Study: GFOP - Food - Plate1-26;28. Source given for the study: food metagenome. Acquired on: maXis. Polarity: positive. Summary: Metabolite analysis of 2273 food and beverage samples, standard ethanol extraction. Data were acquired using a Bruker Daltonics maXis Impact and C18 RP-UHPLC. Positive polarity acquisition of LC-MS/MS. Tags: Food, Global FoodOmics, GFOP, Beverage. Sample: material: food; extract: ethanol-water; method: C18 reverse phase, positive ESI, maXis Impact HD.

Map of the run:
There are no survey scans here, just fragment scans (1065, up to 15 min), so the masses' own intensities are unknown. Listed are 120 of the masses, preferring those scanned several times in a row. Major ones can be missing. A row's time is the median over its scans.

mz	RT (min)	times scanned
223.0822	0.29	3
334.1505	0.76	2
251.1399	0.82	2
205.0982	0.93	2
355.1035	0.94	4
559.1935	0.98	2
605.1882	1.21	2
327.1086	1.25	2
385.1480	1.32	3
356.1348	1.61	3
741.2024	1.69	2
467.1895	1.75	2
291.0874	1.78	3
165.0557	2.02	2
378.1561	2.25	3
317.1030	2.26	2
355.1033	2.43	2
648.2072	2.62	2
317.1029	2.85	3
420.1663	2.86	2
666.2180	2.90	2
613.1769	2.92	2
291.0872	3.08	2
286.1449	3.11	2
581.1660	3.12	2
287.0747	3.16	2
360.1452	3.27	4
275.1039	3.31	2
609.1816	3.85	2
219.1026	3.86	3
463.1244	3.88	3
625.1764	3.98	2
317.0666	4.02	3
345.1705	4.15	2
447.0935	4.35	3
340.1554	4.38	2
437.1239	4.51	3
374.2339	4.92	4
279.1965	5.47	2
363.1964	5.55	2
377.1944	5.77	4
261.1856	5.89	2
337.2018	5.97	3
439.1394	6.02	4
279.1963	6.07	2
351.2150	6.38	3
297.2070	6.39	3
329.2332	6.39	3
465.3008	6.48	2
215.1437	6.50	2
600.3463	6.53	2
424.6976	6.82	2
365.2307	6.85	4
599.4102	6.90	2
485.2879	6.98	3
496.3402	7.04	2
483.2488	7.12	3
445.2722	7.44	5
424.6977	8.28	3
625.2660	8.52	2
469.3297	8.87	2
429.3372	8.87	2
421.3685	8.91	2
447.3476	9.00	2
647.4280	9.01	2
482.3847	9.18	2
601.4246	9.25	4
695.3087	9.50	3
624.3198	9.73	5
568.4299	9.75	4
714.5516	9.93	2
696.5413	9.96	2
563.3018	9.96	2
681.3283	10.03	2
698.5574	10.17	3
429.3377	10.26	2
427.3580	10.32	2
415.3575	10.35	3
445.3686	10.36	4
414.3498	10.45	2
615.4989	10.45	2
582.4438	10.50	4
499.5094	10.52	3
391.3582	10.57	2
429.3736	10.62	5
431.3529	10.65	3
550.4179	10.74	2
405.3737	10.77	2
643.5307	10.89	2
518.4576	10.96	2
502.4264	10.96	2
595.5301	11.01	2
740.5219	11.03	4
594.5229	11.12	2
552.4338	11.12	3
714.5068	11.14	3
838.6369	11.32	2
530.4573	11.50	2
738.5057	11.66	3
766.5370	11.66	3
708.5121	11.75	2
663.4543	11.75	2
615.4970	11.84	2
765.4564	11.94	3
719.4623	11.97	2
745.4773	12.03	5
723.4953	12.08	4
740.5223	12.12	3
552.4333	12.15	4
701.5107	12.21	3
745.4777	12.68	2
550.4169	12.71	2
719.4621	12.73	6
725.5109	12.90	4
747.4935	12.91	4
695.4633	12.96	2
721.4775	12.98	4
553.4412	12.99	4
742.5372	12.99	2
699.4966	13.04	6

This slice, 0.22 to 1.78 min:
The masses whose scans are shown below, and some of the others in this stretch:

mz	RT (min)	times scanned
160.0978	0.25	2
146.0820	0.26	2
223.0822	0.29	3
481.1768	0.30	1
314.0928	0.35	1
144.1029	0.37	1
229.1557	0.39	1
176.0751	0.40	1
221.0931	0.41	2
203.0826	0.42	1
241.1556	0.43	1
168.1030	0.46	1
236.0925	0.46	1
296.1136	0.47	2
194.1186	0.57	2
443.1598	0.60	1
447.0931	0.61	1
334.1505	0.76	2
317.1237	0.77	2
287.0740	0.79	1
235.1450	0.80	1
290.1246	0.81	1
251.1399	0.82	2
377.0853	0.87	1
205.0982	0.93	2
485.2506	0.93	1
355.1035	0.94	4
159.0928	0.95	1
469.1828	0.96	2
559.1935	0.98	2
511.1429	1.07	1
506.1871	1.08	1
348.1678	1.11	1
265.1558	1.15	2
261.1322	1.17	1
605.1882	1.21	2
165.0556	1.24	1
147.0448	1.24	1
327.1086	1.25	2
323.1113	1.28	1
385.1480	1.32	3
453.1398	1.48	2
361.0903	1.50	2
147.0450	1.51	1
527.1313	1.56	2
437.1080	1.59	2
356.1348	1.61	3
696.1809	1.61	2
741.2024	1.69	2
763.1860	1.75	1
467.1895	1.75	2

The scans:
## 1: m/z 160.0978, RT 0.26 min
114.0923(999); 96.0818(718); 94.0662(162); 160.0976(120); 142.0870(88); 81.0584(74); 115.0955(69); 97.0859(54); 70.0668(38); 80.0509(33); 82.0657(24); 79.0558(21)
Ion C7H14NO3+, likely [M+H]+ of C7H13NO3; structure open. Confidence 1.00. Class: Carboxylic acids and derivatives.
Peak assignments: 94.0662: C6H8N+; 96.0818: C6H10N+ loss of CH2O2 + H2O; 114.0923: C6H12NO+ loss of CH2O2; 142.0870: C7H12NO2+ loss of H2O; 160.0976: C7H14NO3+ precursor

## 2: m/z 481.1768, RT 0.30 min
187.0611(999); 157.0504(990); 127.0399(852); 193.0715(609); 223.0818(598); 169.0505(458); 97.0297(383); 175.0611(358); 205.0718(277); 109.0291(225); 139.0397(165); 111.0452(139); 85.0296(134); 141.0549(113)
By mass alone: 127.0399 C6H7O3+, 111.0452 C6H7O2+, 109.0291 C6H5O2+, 97.0297 C5H5O2+, 85.0296 C4H5O2+.

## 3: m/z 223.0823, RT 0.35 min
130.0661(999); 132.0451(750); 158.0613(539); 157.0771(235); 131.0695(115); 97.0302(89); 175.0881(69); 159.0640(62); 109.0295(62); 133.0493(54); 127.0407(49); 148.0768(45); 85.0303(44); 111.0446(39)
Ion formula C8H15O7+; adduct and structure open. This scan alone may not settle the call. Some main peaks are unassigned, so the spectrum may be mixed.

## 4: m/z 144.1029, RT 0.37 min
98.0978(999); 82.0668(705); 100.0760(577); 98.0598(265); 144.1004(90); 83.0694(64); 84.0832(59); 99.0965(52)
Ion formula C7H14NO2+; adduct and structure open. Confidence 0.96.
Peak assignments: 98.0598: C5H8NO+ loss of C2H6O; 98.0978: C6H12N+ loss of CH2O2; 100.0760: C5H10NO+ loss of C2H4O

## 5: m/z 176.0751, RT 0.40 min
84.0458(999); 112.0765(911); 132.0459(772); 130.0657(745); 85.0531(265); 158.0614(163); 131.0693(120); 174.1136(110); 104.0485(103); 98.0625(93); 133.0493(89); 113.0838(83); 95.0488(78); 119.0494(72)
By mass alone: 112.0765 C6H10NO+.

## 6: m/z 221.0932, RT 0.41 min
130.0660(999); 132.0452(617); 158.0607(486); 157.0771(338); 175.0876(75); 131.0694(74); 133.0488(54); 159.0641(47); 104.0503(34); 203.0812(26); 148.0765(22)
Ion C11H13N2O3+, likely [M+H]+ of C11H12N2O3; structure open. Confidence 0.99. Class: Indoles and derivatives.
Candidates for C11H12N2O3 [M+H]+, with the chance of each: Oxindolylalanine, NC(CC1C(=O)Nc2ccccc21)C(=O)O 0.39; 2-amino-3-(3-hydroxyindol-3-yl)propanoic acid, NC(CC1(O)C=Nc2ccccc21)C(=O)O 0.05; 2-(3-amino-2-oxo-3,4-dihydro-1H-quinolin-4-yl)acetic acid, NC1C(=O)Nc2ccccc2C1CC(=O)O 0.04; NC1CC2(O)C(O)c3ccccc3N2C1=O (in silico) 0.03; something else 0.49
Peak assignments: 130.0660: C9H8N+ loss of C2H5NO3; 132.0452: C8H6NO+ loss of C3H7NO2; 157.0771: C10H9N2+ loss of CH2O2 + H2O; 158.0607: C10H8NO+ loss of CH5NO2; 175.0876: C10H11N2O+ loss of CH2O2

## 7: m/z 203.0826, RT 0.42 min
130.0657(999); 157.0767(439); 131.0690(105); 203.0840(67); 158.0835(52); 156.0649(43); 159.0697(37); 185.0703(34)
Elutes with scan 6, and the two masses fit one molecule, C11H12N2O3, as [M+H]+ there and [M+H-H2O]+ here. That would make the ion C11H11N2O2+.
Candidates for C11H10N2O2 [M+H]+, with the chance of each: Imino-tryptophan, N=C(Cc1c[nH]c2ccccc12)C(=O)O 0.10; 2-(1H-1,4-benzodiazepin-3-yl)acetic acid, O=C(O)CC1=CNc2ccccc2C=N1 0.03; something else 0.87
Peak assignments: 130.0657: C9H8N+ loss of C2H3NO2; 157.0767: C10H9N2+ loss of CH2O2; 203.0840: C11H11N2O2+ precursor

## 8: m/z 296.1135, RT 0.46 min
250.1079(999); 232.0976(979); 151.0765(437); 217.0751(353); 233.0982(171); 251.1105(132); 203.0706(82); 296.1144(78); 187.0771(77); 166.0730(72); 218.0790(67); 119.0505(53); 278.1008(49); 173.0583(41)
Ion C14H18NO6+, likely [M+H]+ of C14H17NO6; structure open. Confidence 0.94.
Peak assignments: 119.0505: C8H7O+ loss of C6H11NO5; 151.0765: C9H11O2+ loss of C5H7NO4; 166.0730: C5H12NO5+ loss of C9H6O; 187.0771: C12H11O2+ loss of C2H7NO4; 203.0706: C12H11O3+ loss of C2H7NO3; 217.0751: C12H11NO3+•; 232.0976: C13H14NO3+ loss of CH2O2 + H2O; 250.1079: C13H16NO4+ loss of CH2O2; 296.1144: C14H18NO6+ precursor

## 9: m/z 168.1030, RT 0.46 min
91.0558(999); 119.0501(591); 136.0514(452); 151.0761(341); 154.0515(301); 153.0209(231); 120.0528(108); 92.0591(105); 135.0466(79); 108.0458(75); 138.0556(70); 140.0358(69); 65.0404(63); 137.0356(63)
Best ion formula, uncertain: C9H14NO2+. Possibly formed in the source. Confidence 0.90.
Peak assignments: 91.0558: C7H7+ loss of C2H7NO2; 108.0458: C6H6NO+ loss of C3H8O; 119.0501: C8H7O+; 151.0761: C9H11O2+ loss of NH3

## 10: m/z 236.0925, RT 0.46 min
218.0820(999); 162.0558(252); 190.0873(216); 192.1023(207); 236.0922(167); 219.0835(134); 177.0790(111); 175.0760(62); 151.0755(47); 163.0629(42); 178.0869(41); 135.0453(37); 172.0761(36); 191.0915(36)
Ion C12H14NO4+, likely [M+H]+ of C12H13NO4; structure open. Confidence 0.74.
Peak assignments: 151.0755: C9H11O2+ loss of C3H3NO2; 162.0558: C9H8NO2+ loss of C3H6O2; 175.0760: C11H11O2+ loss of CH3NO2; 177.0790: C10H11NO2+•; 178.0869: C10H12NO2+ loss of C2H2O2; 190.0873: C11H12NO2+ loss of CH2O2; 192.1023: C11H14NO2+ loss of CO2; 218.0820: C12H12NO3+ loss of H2O; 236.0922: C12H14NO4+ precursor

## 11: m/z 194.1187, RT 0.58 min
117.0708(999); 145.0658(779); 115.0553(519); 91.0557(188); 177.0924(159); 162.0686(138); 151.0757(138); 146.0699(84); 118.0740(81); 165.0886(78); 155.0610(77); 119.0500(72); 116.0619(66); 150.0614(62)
Salsoline, C11H15NO2, [M+H]+, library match (level 2). SMILES COc1cc2c(cc1O)CCNC2C Alternative with the same formula: 6,7-Dimethoxy-1,2,3,4-tetrahydroisoquinoline (COc1cc2c(cc1OC)CNCC2). Compound class: Tetrahydroisoquinolines.
Peak assignments: 91.0557: C7H7+ loss of C4H9NO2; 115.0553: C9H7+; 117.0708: C9H9+ loss of C2H7NO2; 119.0500: C8H7O+ loss of C3H9NO; 145.0658: C10H9O+; 151.0757: C9H11O2+ loss of C2H5N; 162.0686: C10H10O2+•; 177.0924: C11H13O2+ loss of NH3

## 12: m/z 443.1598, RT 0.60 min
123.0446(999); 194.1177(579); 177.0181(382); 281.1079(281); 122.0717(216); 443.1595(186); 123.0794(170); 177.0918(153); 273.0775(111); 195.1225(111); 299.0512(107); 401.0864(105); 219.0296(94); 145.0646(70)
Mass differences fit C6H10O5 to 281.1079. By mass alone: 122.0717 C6H8N3+.

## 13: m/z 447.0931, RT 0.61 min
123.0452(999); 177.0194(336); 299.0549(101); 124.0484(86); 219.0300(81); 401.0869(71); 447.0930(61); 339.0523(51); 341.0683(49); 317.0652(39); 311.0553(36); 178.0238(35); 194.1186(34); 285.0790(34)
Ion formula C21H19O11+; adduct and structure open. Confidence 0.99.
Peak assignments: 123.0452: C7H7O2+; 177.0194: C9H5O4+; 219.0300: C11H7O5+; 339.0523: C18H11O7+ loss of C3H8O4; 341.0683: C18H13O7+ loss of C3H6O4; 447.0930: C21H19O11+ precursor

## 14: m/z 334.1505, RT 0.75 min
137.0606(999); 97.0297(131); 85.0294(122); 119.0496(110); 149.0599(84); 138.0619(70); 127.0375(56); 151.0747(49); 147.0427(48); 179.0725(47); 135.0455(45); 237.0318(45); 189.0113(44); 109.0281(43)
Likely 2-Hydroxy-4-(2-hydroxyethyl)phenyl-beta-D-glucopyranoside, OCCc1ccc(OC2OC(CO)C(O)C(O)C2O)c(O)c1 or a close isomer (C14H20O8, [M+NH4]+). Confidence 0.72. Class: Organooxygen compounds.
Candidates for C14H20O8 [M+NH4]+, with the chance of each: 2-Hydroxy-4-(2-hydroxyethyl)phenyl-beta-D-glucopyranoside, OCCc1ccc(OC2OC(CO)C(O)C(O)C2O)c(O)c1 0.11; Hydroxytyrosol 1-O-glucoside, OCC1OC(OCCc2ccc(O)c(O)c2)C(O)C(O)C1O 0.08; Cimidahurinine, OCCc1ccc(O)c(OC2OC(CO)C(O)C(O)C2O)c1 0.05; something else 0.76
Peak assignments: 85.0294: C4H5O2+; 97.0297: C5H5O2+; 109.0281: C6H5O2+; 119.0496: C8H7O+; 135.0455: C8H7O2+; 137.0606: C8H9O2+ loss of C6H15NO6; 149.0599: C9H9O2+

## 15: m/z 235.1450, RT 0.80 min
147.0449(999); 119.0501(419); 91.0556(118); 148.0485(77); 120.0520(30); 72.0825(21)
[M+H]+ of C13H18N2O2. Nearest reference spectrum Coumaroyl putrescin, NCCCCNC(=O)C=Cc1ccc(O)cc1; the fit is partial, so an isomer is as likely. Class: Cinnamic acids and derivatives.
Peak assignments: 91.0556: C7H7+ loss of C6H12N2O2; 119.0501: C8H7O+ loss of C5H12N2O; 147.0449: C9H7O2+ loss of C4H12N2

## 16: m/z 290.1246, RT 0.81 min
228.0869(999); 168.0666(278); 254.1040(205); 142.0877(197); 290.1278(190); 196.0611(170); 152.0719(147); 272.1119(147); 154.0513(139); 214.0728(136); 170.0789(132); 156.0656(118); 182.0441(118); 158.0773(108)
Ion C12H20NO7+, likely [M+H]+ of C12H19NO7; structure open. Confidence 0.80.
Candidates for C12H19NO7 [M+H]+, with the chance of each: COC1=C(NC(C(=O)O)C(C)O)CC(O)(CO)CC1=O (in silico) 0.10; something else 0.90
Peak assignments: 142.0877: C7H12NO2+ loss of C5H8O5; 152.0719: C8H10NO2+ loss of C4H10O5; 154.0513: C7H8NO3+ loss of C5H12O4; 156.0656: C7H10NO3+ loss of C5H10O4; 168.0666: C8H10NO3+ loss of C4H10O4; 196.0611: C9H10NO4+; 214.0728: C9H12NO5+ loss of C3H8O2; 228.0869: C10H14NO5+ loss of C2H6O2; 254.1040: C12H16NO5+ loss of 2 H2O; 290.1278: C12H20NO7+ precursor

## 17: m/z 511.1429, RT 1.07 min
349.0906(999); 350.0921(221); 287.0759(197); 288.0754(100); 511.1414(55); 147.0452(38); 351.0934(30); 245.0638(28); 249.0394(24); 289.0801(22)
Ion C21H28NaO13+, likely [M+Na]+ of C21H28O13; structure open. Confidence 0.95.
Peak assignments: 287.0759: C10H16NaO8+; 349.0906: C15H18NaO8+ loss of C6H10O5; 511.1414: C21H28NaO13+ precursor

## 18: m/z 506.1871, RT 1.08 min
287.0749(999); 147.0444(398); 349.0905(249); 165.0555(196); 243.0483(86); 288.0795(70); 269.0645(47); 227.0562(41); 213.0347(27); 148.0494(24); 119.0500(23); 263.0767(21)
Comes out with scan 17, and together they fit one molecule, C21H28O13, as [M+Na]+ there and [M+NH4]+ here. That would make the ion C21H32NO13+.

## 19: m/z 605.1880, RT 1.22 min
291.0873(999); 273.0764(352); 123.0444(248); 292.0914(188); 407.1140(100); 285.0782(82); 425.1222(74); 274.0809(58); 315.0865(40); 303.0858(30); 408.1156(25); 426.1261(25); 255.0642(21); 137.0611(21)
Ion C29H33O14+, likely [M+H]+ of C29H32O14; structure open. Confidence 0.98. Class: Flavonoids.
Peak assignments: 123.0444: C7H7O2+; 273.0764: C15H13O5+; 285.0782: C16H13O5+; 291.0873: C15H15O6+; 407.1140: C23H19O7+ loss of C6H14O7

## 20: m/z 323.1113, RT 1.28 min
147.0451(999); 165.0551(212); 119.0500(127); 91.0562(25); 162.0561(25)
Unknown.

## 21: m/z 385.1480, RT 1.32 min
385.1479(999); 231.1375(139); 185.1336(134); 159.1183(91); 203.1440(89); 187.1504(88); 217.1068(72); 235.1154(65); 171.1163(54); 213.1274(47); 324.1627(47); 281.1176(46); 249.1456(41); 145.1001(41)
By mass alone: 159.1183 C12H15+.

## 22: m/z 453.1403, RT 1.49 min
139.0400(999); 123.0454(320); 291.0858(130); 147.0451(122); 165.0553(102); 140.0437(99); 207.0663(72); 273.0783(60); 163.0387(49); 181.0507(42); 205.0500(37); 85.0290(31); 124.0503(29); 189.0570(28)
Ion C21H25O11+, likely [M+H]+ of C21H24O11; structure open. Confidence 0.99. Class: Flavonoids.
Candidates for C21H24O11 [M+H]+, with the chance of each: Catechin 7-O-glucopyranoside, OCC1OC(Oc2cc(O)c3c(c2)OC(c2ccc(O)c(O)c2)C(O)C3)C(O)C(O)C1O 0.50; Catechin-5-O-glucoside, OCC1OC(Oc2cc(O)cc3c2CC(O)C(c2ccc(O)c(O)c2)O3)C(O)C(O)C1O 0.17; Catechin 4'-O-glucopyranoside, OCC1OC(Oc2ccc(C3Oc4cc(O)cc(O)c4CC3O)cc2O)C(O)C(O)C1O 0.07; Catechin 3'-glucoside, OCC1OC(Oc2cc(C3Oc4cc(O)cc(O)c4CC3O)ccc2O)C(O)C(O)C1O 0.05; something else 0.21
Peak assignments: 123.0454: C7H7O2+; 139.0400: C7H7O3+; 147.0451: C9H7O2+; 165.0553: C9H9O3+; 181.0507: C9H9O4+; 207.0663: C11H11O4+; 273.0783: C15H13O5+ loss of C6H12O6

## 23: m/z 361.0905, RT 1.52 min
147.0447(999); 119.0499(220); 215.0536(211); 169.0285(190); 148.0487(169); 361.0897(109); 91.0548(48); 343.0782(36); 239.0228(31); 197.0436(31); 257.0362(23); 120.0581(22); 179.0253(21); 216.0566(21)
C16H18O8, [M+Na]+: 1,3,4-trihydroxy-5-[(E)-3-(4-hydroxyphenyl)prop-2-enoyl]oxycyclohexane-1-carboxylic acid or an isomer (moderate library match). O=C(C=Cc1ccc(O)cc1)OC1CC(O)(C(=O)O)CC(O)C1O. Class: Organic oxygen compounds > Organooxygen compounds.
Peak assignments: 91.0548: C7H7+; 119.0499: C8H7O+; 147.0447: C9H7O2+; 197.0436: C7H10NaO5+ loss of C9H8O3; 215.0536: C7H12NaO6+ loss of C9H6O2; 361.0897: C16H18NaO8+ precursor

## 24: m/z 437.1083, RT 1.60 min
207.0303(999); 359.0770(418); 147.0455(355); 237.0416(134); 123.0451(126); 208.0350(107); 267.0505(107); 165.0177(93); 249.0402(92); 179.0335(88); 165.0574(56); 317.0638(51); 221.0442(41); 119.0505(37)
Ion C20H21O11+, likely [M+H]+ of C20H20O11; structure open. Confidence 0.94.
Peak assignments: 123.0451: C7H7O2+; 147.0455: C9H7O2+; 207.0303: C10H7O5+; 237.0416: C11H9O6+; 249.0402: C12H9O6+ loss of C8H12O5; 267.0505: C12H11O7+ loss of C8H10O4; 359.0770: C18H15O8+ loss of C2H6O3

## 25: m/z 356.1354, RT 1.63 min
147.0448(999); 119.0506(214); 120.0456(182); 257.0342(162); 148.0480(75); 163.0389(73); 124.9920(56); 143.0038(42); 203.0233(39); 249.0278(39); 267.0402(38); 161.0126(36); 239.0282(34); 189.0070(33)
Ion formula C16H22NO8+; adduct and structure open. Confidence 1.00.
Candidates for C16H18O8 [M+NH4]+, with the chance of each: 4-P-Coumaroylquinic acid, O=C(C=Cc1ccc(O)cc1)OC1C(O)CC(O)(C(=O)O)CC1O 0.09; O=C(C=Cc1ccc(O)cc1)OC1CC(O)(C(=O)O)CC(O)C1O 0.07; something else 0.84
Peak assignments: 119.0506: C8H7O+; 147.0448: C9H7O2+

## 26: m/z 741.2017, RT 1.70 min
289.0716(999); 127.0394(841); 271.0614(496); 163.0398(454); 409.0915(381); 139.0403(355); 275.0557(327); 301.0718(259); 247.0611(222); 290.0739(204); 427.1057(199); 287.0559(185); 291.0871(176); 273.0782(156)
Ion C36H37O17+, likely [M+H]+ of C36H36O17; structure open. Confidence 0.97. Class: Flavonoids.
Candidates for C36H36O17 [M+H]+, with the chance of each: 7-O-Glucopyranosylcatechin-(4alpha->8)-catechin, OCC1OC(Oc2cc(O)c3c(c2)OC(c2ccc(O)c(O)c2)C(O)C3c2c(O)cc(O)c3c2OC(c2ccc(O)c(O)c2)C(O)C3)C(O)C(O)C1O 0.06; OCC1OC(OC2C(c3ccc(O)c(O)c3)Oc3cc(O)cc(O)c3C2c2c(O)cc(O)c3c2OC(c2ccc(O)c(O)c2)C(O)C3)C(O)C(O)C1O 0.05; something else 0.89
Peak assignments: 127.0394: C6H7O3+; 139.0403: C7H7O3+; 163.0398: C9H7O3+; 247.0611: C13H11O5+; 271.0614: C15H11O5+; 273.0782: C15H13O5+; 275.0557: C14H11O6+; 287.0559: C15H11O6+; 289.0716: C15H13O6+; 291.0871: C15H15O6+; 301.0718: C16H13O6+; 427.1057: C22H19O9+

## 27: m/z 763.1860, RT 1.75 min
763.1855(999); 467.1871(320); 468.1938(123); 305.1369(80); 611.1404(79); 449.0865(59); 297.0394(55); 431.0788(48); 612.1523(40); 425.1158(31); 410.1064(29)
Elutes with scan 26, and the two masses fit one molecule, C36H36O17, as [M+H]+ there and [M+Na]+ here. The ion is then C36H36NaO17+.
Candidates for C36H36O17 [M+Na]+, with the chance of each: 6-Glucopyranosylprocyanidin B1, OCC1OC(c2c(O)cc3c(c2O)C(c2c(O)cc(O)c4c2OC(c2ccc(O)c(O)c2)C(O)C4)C(O)C(c2ccc(O)c(O)c2)O3)C(O)C(O)C1O 0.11; 8-Glucopyranosylprocyanidin B2, OCC1OC(c2c(O)cc(O)c3c2OC(c2ccc(O)c(O)c2)C(O)C3c2c(O)cc(O)c3c2OC(c2ccc(O)c(O)c2)C(O)C3)C(O)C(O)C1O 0.04; something else 0.85
Peak assignments: 297.0394: C14H10NaO6+; 305.1369: C15H22NaO5+; 431.0788: C24H15O8+; 449.0865: C22H18NaO9+; 612.1523: C30H28O14+•; 763.1855: C36H36NaO17+ precursor

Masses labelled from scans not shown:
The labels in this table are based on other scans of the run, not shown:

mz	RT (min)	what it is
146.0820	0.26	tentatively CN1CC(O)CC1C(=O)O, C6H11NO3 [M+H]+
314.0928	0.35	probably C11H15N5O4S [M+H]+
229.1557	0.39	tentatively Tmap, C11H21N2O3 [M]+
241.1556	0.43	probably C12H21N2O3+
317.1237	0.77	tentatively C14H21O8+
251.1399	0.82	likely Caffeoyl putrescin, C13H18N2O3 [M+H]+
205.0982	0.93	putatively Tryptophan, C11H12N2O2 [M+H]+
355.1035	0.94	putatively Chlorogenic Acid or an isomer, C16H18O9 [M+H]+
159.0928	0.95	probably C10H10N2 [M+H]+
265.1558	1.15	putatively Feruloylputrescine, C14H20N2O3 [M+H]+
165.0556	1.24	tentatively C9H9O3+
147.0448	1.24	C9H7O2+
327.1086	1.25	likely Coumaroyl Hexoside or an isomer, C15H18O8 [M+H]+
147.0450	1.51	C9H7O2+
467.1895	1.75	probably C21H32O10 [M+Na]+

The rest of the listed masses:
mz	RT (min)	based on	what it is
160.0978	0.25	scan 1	probably C7H13NO3 [M+H]+
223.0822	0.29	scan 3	probably C8H15O7+ (the spectrum may be mixed)
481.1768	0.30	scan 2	unlabelled
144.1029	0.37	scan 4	C7H14NO2+
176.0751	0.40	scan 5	unlabelled
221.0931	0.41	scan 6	probably C11H12N2O3 [M+H]+
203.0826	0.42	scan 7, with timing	probably [M+H-H2O]+ of the molecule that gives 221.0931 (C11H12N2O3)
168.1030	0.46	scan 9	tentatively C9H14NO2+
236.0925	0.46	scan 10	probably C12H13NO4 [M+H]+
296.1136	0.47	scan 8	probably C14H17NO6 [M+H]+
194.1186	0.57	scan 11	putatively Salsoline or an isomer, C11H15NO2 [M+H]+
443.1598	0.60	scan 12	unlabelled
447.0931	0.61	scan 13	C21H19O11+
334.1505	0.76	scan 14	likely 2-Hydroxy-4-(2-hydroxyethyl)phenyl-beta-D-glucopyranoside or an isomer, C14H20O8 [M+NH4]+
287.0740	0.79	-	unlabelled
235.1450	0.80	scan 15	tentatively Coumaroyl putrescin or an isomer, C13H18N2O2 [M+H]+
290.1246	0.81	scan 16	probably C12H19NO7 [M+H]+
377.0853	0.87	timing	probably [M+Na]+ of the molecule that gives 355.1035 (putatively Chlorogenic Acid or an isomer)
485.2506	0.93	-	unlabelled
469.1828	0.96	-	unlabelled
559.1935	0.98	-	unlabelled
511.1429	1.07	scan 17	probably C21H28O13 [M+Na]+
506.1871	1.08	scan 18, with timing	probably [M+NH4]+ of the molecule that gives 511.1429 (C21H28O13)
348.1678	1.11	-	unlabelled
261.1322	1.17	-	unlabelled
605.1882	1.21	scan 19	probably C29H32O14 [M+H]+
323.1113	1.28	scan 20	unlabelled
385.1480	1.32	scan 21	unlabelled
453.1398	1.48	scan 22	probably C21H24O11 [M+H]+
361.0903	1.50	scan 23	tentatively 1,3,4-trihydroxy-5-[(E)-3-(4-hydroxyphenyl)prop-2-enoyl]oxycyclohexane-1-carboxylic acid or an isomer, C16H18O8 [M+Na]+
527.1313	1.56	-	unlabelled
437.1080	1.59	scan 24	probably C20H20O11 [M+H]+
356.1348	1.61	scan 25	C16H22NO8+
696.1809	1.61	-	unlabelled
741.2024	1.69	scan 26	probably C36H36O17 [M+H]+
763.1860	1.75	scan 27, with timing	probably [M+Na]+ of the molecule that gives 741.2024 (C36H36O17)

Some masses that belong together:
- At 0.41 min, 2 masses probably come from one molecule, C11H12N2O3: 221.0931 [M+H]+ and 203.0826 [M+H-H2O]+.
- At 0.94 min, 2 masses probably come from one molecule, putatively Chlorogenic Acid or an isomer (C16H18O9): 355.1035 [M+H]+ and 377.0853 [M+Na]+.
- At 1.07 min, 2 masses probably come from one molecule, C21H28O13: 511.1429 [M+Na]+ and 506.1871 [M+NH4]+.
- At 1.69 min, 2 masses probably come from one molecule, C36H36O17: 741.2024 [M+H]+ and 763.1860 [M+Na]+.